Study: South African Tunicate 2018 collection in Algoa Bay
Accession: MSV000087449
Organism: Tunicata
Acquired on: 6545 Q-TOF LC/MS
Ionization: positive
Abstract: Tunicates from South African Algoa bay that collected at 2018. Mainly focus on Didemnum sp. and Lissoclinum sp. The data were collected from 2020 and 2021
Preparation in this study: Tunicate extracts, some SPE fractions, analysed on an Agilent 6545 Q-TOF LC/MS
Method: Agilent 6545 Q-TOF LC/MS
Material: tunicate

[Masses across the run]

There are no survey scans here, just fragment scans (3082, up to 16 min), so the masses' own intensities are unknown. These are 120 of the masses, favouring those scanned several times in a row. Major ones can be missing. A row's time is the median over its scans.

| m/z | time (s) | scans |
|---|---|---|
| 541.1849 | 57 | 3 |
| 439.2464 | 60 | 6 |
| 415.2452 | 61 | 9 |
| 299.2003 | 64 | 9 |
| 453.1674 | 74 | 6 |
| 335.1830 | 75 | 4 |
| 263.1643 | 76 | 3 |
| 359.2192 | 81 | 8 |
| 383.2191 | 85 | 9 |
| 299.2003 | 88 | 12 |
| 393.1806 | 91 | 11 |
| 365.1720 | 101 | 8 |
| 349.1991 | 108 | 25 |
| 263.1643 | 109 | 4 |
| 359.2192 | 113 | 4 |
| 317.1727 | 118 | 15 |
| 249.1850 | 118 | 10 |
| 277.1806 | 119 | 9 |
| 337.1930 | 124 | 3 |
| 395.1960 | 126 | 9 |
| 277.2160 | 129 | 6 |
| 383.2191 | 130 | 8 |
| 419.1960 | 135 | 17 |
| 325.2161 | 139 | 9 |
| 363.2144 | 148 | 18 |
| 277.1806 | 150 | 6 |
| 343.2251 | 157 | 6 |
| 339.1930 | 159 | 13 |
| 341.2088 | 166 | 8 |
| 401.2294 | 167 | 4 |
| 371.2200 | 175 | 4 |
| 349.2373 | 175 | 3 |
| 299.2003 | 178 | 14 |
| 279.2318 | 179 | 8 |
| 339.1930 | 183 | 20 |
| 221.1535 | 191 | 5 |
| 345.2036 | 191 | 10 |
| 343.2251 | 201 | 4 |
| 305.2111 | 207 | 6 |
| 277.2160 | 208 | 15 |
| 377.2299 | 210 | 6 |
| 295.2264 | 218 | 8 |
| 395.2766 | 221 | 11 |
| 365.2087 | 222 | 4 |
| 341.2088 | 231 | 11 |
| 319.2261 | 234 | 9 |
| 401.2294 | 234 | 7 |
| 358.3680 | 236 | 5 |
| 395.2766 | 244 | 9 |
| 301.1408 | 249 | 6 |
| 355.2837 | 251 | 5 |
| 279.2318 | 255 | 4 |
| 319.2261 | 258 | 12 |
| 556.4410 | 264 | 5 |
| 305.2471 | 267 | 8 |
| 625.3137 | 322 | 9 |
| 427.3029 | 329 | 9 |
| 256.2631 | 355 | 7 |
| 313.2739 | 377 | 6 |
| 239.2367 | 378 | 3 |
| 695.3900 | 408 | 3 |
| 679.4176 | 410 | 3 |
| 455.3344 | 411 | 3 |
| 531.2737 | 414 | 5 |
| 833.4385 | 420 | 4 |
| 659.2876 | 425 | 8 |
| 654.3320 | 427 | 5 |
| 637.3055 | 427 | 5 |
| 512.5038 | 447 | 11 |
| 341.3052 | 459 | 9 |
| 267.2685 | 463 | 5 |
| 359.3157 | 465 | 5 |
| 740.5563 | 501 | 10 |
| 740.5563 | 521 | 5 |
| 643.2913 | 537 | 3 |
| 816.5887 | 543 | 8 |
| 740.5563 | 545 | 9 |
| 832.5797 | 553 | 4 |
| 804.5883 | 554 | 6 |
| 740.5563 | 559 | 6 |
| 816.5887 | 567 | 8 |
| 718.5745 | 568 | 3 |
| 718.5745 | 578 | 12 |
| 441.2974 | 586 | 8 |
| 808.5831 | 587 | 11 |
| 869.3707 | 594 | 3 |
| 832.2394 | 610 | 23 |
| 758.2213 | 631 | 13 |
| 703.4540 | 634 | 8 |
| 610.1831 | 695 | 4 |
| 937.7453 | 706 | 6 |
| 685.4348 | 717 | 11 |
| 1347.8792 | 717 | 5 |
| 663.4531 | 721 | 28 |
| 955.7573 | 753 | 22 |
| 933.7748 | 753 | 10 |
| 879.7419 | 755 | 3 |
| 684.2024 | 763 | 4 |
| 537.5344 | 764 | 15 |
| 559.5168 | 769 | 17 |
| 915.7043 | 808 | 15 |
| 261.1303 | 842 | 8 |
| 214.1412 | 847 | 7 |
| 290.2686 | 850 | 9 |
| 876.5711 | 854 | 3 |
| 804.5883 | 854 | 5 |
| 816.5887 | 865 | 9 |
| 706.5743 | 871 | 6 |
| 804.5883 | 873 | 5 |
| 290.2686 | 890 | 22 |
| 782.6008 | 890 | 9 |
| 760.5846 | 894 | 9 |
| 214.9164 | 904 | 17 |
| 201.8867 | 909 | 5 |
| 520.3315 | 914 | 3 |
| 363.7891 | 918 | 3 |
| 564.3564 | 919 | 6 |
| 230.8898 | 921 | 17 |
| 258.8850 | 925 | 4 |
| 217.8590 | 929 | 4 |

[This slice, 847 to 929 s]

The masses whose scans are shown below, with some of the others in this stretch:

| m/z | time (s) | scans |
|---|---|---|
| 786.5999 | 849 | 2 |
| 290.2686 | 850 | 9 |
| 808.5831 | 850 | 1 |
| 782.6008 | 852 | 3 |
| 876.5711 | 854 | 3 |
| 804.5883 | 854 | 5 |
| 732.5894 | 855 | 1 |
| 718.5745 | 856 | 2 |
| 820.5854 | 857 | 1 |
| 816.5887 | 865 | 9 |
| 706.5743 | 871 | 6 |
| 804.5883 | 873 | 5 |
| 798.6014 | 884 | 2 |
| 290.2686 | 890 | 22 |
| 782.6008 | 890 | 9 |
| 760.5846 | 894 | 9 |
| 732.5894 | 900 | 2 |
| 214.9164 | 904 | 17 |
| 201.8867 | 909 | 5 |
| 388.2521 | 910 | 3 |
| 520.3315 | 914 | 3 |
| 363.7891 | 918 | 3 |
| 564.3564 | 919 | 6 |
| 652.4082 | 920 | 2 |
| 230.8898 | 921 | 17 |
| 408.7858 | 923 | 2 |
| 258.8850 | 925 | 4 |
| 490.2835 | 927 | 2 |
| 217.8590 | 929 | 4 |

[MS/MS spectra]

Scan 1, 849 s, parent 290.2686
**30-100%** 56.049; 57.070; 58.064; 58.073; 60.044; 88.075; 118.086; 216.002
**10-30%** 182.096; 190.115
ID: Ion formula C16H36NO3+; adduct and structure open.
Possible structures for C16H32O3 [M+NH4]+ (probability): 16-hydroxypalmitic acid, O=C(O)CCCCCCCCCCCCCCCO (24%) | hydroxyhexadecanoate, CCCCCCCCCCCCCCC(O)C(=O)O (7%) | Hexadecanoic acid, 8-hydroxy-, (S)-, CCCCCCCCC(O)CCCCCCC(=O)O (5%) | none of these (64%)
Peak formulas, by exact mass: m/z 56.049 C3H6N+ | m/z 57.070 C4H9+ | m/z 58.064 C3H8N+ | m/z 60.044 C2H6NO+ | m/z 88.075 C4H10NO+ | m/z 118.086 C5H12NO2+

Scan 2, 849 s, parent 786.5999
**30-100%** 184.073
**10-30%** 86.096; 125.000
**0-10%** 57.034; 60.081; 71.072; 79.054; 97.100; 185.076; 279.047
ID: Fragments are those of a phosphatidylcholine. Mass fits PC 36:2, C44H84NO8P, as [M+H]+.
Peak formulas, by exact mass: m/z 60.081 C3H10N+ | m/z 86.096 C5H12N+ | m/z 125.000 C2H6O4P+ | m/z 184.073 C5H15NO4P+

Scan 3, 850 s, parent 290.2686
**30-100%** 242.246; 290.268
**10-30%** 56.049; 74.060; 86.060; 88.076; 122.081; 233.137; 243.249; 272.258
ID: Ion formula C16H36NO3+; adduct and structure open.
Peak formulas, by exact mass: m/z 56.049 C3H6N+ | m/z 74.060 C3H8NO+ | m/z 86.060 C4H8NO+ | m/z 88.076 C4H10NO+ | m/z 122.081 C4H12NO3+ | m/z 272.258 C16H34NO2+ (loss of H2O) | m/z 290.268 precursor

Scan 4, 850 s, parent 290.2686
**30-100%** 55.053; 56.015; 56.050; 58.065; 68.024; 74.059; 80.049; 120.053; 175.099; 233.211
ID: Ion formula probably C16H36NO3+.

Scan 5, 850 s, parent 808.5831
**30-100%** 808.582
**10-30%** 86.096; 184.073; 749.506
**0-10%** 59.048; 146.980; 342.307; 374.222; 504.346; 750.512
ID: Ion formula C44H84NNaO8P+; adduct and structure open. Likely class: Glycerophospholipids. This ion alone may not settle the call.
Peak formulas, by exact mass: m/z 86.096 C5H12N+ | m/z 504.346 C26H51NO6P+ | m/z 749.506 C41H75NaO8P+ (loss of C3H9N) | m/z 808.582 precursor

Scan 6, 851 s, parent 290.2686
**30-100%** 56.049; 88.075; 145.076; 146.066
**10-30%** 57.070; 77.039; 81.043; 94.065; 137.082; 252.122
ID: Ion formula probably C16H36NO3+.

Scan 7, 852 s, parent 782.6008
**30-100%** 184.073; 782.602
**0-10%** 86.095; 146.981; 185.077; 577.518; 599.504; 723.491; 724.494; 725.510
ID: Ion formula probably C45H85NO7P+.
Peak formulas, by exact mass: m/z 184.073 C5H15NO4P+ | m/z 782.602 precursor

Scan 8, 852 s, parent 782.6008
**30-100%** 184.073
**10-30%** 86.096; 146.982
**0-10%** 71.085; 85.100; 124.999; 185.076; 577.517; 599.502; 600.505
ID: Ion formula probably C45H85NO7P+.
Peak formulas, by exact mass: m/z 86.096 C5H12N+ | m/z 184.073 C5H15NO4P+

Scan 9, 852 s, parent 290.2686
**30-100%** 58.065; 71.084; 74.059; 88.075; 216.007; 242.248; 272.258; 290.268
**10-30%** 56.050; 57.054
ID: Ion formula C16H36NO3+; adduct and structure open.
Peak formulas, by exact mass: m/z 56.050 C3H6N+ | m/z 58.065 C3H8N+ | m/z 74.059 C3H8NO+ | m/z 88.075 C4H10NO+ | m/z 242.248 C15H32NO+ (loss of CH4O2) | m/z 272.258 C16H34NO2+ (loss of H2O) | m/z 290.268 precursor

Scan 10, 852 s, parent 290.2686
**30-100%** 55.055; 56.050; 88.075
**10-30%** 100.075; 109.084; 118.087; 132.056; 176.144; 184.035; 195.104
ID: Ion formula probably C16H36NO3+.
Peak formulas, by exact mass: m/z 55.055 C4H7+ | m/z 56.050 C3H6N+ | m/z 88.075 C4H10NO+ | m/z 118.087 C5H12NO2+

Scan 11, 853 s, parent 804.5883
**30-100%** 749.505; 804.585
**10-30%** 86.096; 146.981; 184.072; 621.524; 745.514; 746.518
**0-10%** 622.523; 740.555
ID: Ion formula probably C45H84NNaO7P+. Likely class: Glycerophospholipids. This scan alone may not settle the call.
Peak formulas, by exact mass: m/z 86.096 C5H12N+ | m/z 146.981 C2H5NaO4P+ | m/z 745.514 C42H75NaO7P+ (loss of C3H9N) | m/z 804.585 precursor

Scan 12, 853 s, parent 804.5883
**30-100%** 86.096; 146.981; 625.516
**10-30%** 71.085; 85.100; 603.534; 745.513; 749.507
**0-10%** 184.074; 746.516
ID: Ion formula probably C45H84NNaO7P+.
Peak formulas, by exact mass: m/z 71.085 C5H11+ | m/z 85.100 C6H13+ | m/z 86.096 C5H12N+ | m/z 146.981 C2H5NaO4P+ | m/z 745.513 C42H75NaO7P+ (loss of C3H9N)

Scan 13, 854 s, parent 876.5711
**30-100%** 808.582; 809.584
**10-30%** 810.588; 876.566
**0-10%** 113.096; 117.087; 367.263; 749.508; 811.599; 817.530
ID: Ion formula probably C47H84NNaO10P+. This ion alone may not settle the call.
Peak formulas, by exact mass: m/z 113.096 C7H13O+ | m/z 876.566 precursor

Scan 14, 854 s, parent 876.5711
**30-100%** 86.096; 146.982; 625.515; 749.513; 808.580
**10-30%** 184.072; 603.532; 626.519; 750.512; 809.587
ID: Ion formula probably C47H84NNaO10P+. This ion alone may not settle the call.
Peak formulas, by exact mass: m/z 86.096 C5H12N+ | m/z 146.982 C2H5NaO4P+

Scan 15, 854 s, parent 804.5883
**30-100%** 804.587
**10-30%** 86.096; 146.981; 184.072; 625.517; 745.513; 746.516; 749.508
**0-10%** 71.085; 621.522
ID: Ion formula probably C45H84NNaO7P+. This scan alone may not settle the call.
Peak formulas, by exact mass: m/z 71.085 C5H11+ | m/z 86.096 C5H12N+ | m/z 146.981 C2H5NaO4P+ | m/z 745.513 C42H75NaO7P+ (loss of C3H9N) | m/z 804.587 precursor

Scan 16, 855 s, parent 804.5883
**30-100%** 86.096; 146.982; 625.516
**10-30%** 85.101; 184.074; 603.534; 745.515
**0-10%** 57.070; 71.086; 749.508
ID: Ion formula probably C45H84NNaO7P+.
Peak formulas, by exact mass: m/z 57.070 C4H9+ | m/z 71.086 C5H11+ | m/z 85.101 C6H13+ | m/z 86.096 C5H12N+ | m/z 146.982 C2H5NaO4P+ | m/z 745.515 C42H75NaO7P+ (loss of C3H9N)

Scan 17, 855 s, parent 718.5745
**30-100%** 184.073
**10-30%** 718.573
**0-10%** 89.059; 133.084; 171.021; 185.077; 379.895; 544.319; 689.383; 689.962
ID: Level 3: PC O-32:1 | C40H80NO7P | [M+H]+.
Peak formulas, by exact mass: m/z 184.073 C5H15NO4P+ | m/z 718.573 precursor

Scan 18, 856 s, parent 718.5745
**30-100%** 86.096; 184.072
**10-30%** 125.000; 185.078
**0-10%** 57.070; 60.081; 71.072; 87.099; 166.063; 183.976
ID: Level 3: PC O-32:1 | C40H80NO7P | [M+H]+.
Peak formulas, by exact mass: m/z 57.070 C4H9+ | m/z 60.081 C3H10N+ | m/z 86.096 C5H12N+ | m/z 125.000 C2H6O4P+ | m/z 166.063 C5H13NO3P+ | m/z 184.072 C5H15NO4P+

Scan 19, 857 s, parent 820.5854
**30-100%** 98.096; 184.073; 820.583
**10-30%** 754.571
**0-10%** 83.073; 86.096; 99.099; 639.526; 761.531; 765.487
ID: C47H83NO8P+; most likely C47H82NO8P as [M+H]+. No structure assigned.
Peak formulas, by exact mass: m/z 86.096 C5H12N+ | m/z 98.096 C6H12N+ | m/z 184.073 C5H15NO4P+ | m/z 754.571 C43H81NO7P+ (loss of C4H2O) | m/z 820.583 precursor

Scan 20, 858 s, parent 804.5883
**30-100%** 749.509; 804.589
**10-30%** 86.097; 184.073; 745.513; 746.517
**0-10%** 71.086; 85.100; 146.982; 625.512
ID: Ion formula probably C45H84NNaO7P+. This scan alone may not settle the call.
Peak formulas, by exact mass: m/z 71.086 C5H11+ | m/z 85.100 C6H13+ | m/z 86.097 C5H12N+ | m/z 146.982 C2H5NaO4P+ | m/z 745.513 C42H75NaO7P+ (loss of C3H9N) | m/z 746.517 C42H76NaO7P+• | m/z 804.589 precursor

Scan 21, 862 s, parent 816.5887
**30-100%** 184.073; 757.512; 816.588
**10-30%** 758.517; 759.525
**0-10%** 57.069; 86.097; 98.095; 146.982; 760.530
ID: Ion formula probably C46H84NNaO7P+.
Peak formulas, by exact mass: m/z 57.069 C4H9+ | m/z 86.097 C5H12N+ | m/z 146.982 C2H5NaO4P+ | m/z 757.512 C43H75NaO7P+ (loss of C3H9N) | m/z 816.588 precursor

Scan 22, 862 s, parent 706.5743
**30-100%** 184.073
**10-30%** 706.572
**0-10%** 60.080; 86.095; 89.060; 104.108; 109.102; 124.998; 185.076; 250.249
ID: [M+H]+ of PC O-31:0, C39H80NO7P (rule-based lipid annotation).
Peak formulas, by exact mass: m/z 184.073 C5H15NO4P+ | m/z 706.572 precursor

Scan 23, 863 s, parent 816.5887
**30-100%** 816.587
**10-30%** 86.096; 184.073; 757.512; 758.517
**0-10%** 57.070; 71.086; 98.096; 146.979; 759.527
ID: Ion formula probably C46H84NNaO7P+. Likely class: Glycerophospholipids.
Peak formulas, by exact mass: m/z 57.070 C4H9+ | m/z 71.086 C5H11+ | m/z 86.096 C5H12N+ | m/z 98.096 C6H12N+ | m/z 757.512 C43H75NaO7P+ (loss of C3H9N) | m/z 759.527 C43H77NaO7P+ (loss of C3H7N) | m/z 816.587 precursor

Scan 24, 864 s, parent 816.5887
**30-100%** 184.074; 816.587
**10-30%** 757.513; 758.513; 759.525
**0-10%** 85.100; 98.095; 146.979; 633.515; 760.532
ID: Ion formula probably C46H84NNaO7P+.
Peak formulas, by exact mass: m/z 757.513 C43H75NaO7P+ (loss of C3H9N) | m/z 816.587 precursor

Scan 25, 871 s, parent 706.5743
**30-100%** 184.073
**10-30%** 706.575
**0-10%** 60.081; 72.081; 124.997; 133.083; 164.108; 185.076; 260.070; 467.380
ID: Lipid: PC O-31:0 (C39H80NO7P, [M+H]+). Sum composition; the individual chains are not resolved.
Peak formulas, by exact mass: m/z 184.073 C5H15NO4P+ | m/z 706.575 precursor

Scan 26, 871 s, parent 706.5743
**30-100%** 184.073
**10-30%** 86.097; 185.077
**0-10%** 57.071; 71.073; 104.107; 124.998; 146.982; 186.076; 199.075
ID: Lipid: PC O-31:0 (C39H80NO7P, [M+H]+).
Peak formulas, by exact mass: m/z 86.097 C5H12N+ | m/z 184.073 C5H15NO4P+

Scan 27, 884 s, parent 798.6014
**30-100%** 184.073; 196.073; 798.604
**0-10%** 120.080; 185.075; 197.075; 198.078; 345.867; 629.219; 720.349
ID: Ion formula probably C43H86NNaO8P+. This ion alone may not settle the call.

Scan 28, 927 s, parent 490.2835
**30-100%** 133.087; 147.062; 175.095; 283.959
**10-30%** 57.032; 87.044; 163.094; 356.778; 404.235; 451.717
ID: Fragments with one fitting formula: 133.087 C6H13O3+, 87.044 C4H7O2+. Possible markers: 133.087 (polyethylene glycol unit).

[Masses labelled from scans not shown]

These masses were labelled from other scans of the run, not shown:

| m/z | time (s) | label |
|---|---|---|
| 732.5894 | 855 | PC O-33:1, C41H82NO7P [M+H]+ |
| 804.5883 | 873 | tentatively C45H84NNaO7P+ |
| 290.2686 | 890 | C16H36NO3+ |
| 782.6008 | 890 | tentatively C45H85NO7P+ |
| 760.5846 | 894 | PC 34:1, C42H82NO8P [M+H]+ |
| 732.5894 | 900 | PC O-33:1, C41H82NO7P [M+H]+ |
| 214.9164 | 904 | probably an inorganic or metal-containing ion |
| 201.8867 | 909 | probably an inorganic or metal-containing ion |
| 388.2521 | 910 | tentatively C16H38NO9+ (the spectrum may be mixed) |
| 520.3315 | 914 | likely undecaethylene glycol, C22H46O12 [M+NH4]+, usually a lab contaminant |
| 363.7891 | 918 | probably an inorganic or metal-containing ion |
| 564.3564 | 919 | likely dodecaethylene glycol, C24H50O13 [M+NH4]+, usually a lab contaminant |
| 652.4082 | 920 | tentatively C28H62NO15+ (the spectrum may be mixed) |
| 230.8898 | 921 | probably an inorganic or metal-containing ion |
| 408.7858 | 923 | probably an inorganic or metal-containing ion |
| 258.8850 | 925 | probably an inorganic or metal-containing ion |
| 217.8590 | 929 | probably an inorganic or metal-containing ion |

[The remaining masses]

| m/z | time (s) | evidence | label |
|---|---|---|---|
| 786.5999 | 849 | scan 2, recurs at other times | PC 36:2, C44H84NO8P [M+H]+ (perhaps background, or a peak's tail) |
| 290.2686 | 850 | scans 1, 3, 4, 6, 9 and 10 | C16H36NO3+ |
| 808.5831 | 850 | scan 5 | probably C44H84NNaO8P+ |
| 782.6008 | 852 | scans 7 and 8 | tentatively C45H85NO7P+ |
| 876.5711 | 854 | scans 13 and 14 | tentatively C47H84NNaO10P+ |
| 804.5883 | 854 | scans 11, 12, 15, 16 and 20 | tentatively C45H84NNaO7P+ |
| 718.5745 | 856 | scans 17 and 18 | PC O-32:1, C40H80NO7P [M+H]+ |
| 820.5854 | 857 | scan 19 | probably C47H82NO8P [M+H]+ |
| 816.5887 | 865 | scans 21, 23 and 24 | tentatively C46H84NNaO7P+ |
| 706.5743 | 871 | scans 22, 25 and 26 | PC O-31:0, C39H80NO7P [M+H]+ |
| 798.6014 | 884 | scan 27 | tentatively C43H86NNaO8P+ |
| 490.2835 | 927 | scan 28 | not assigned |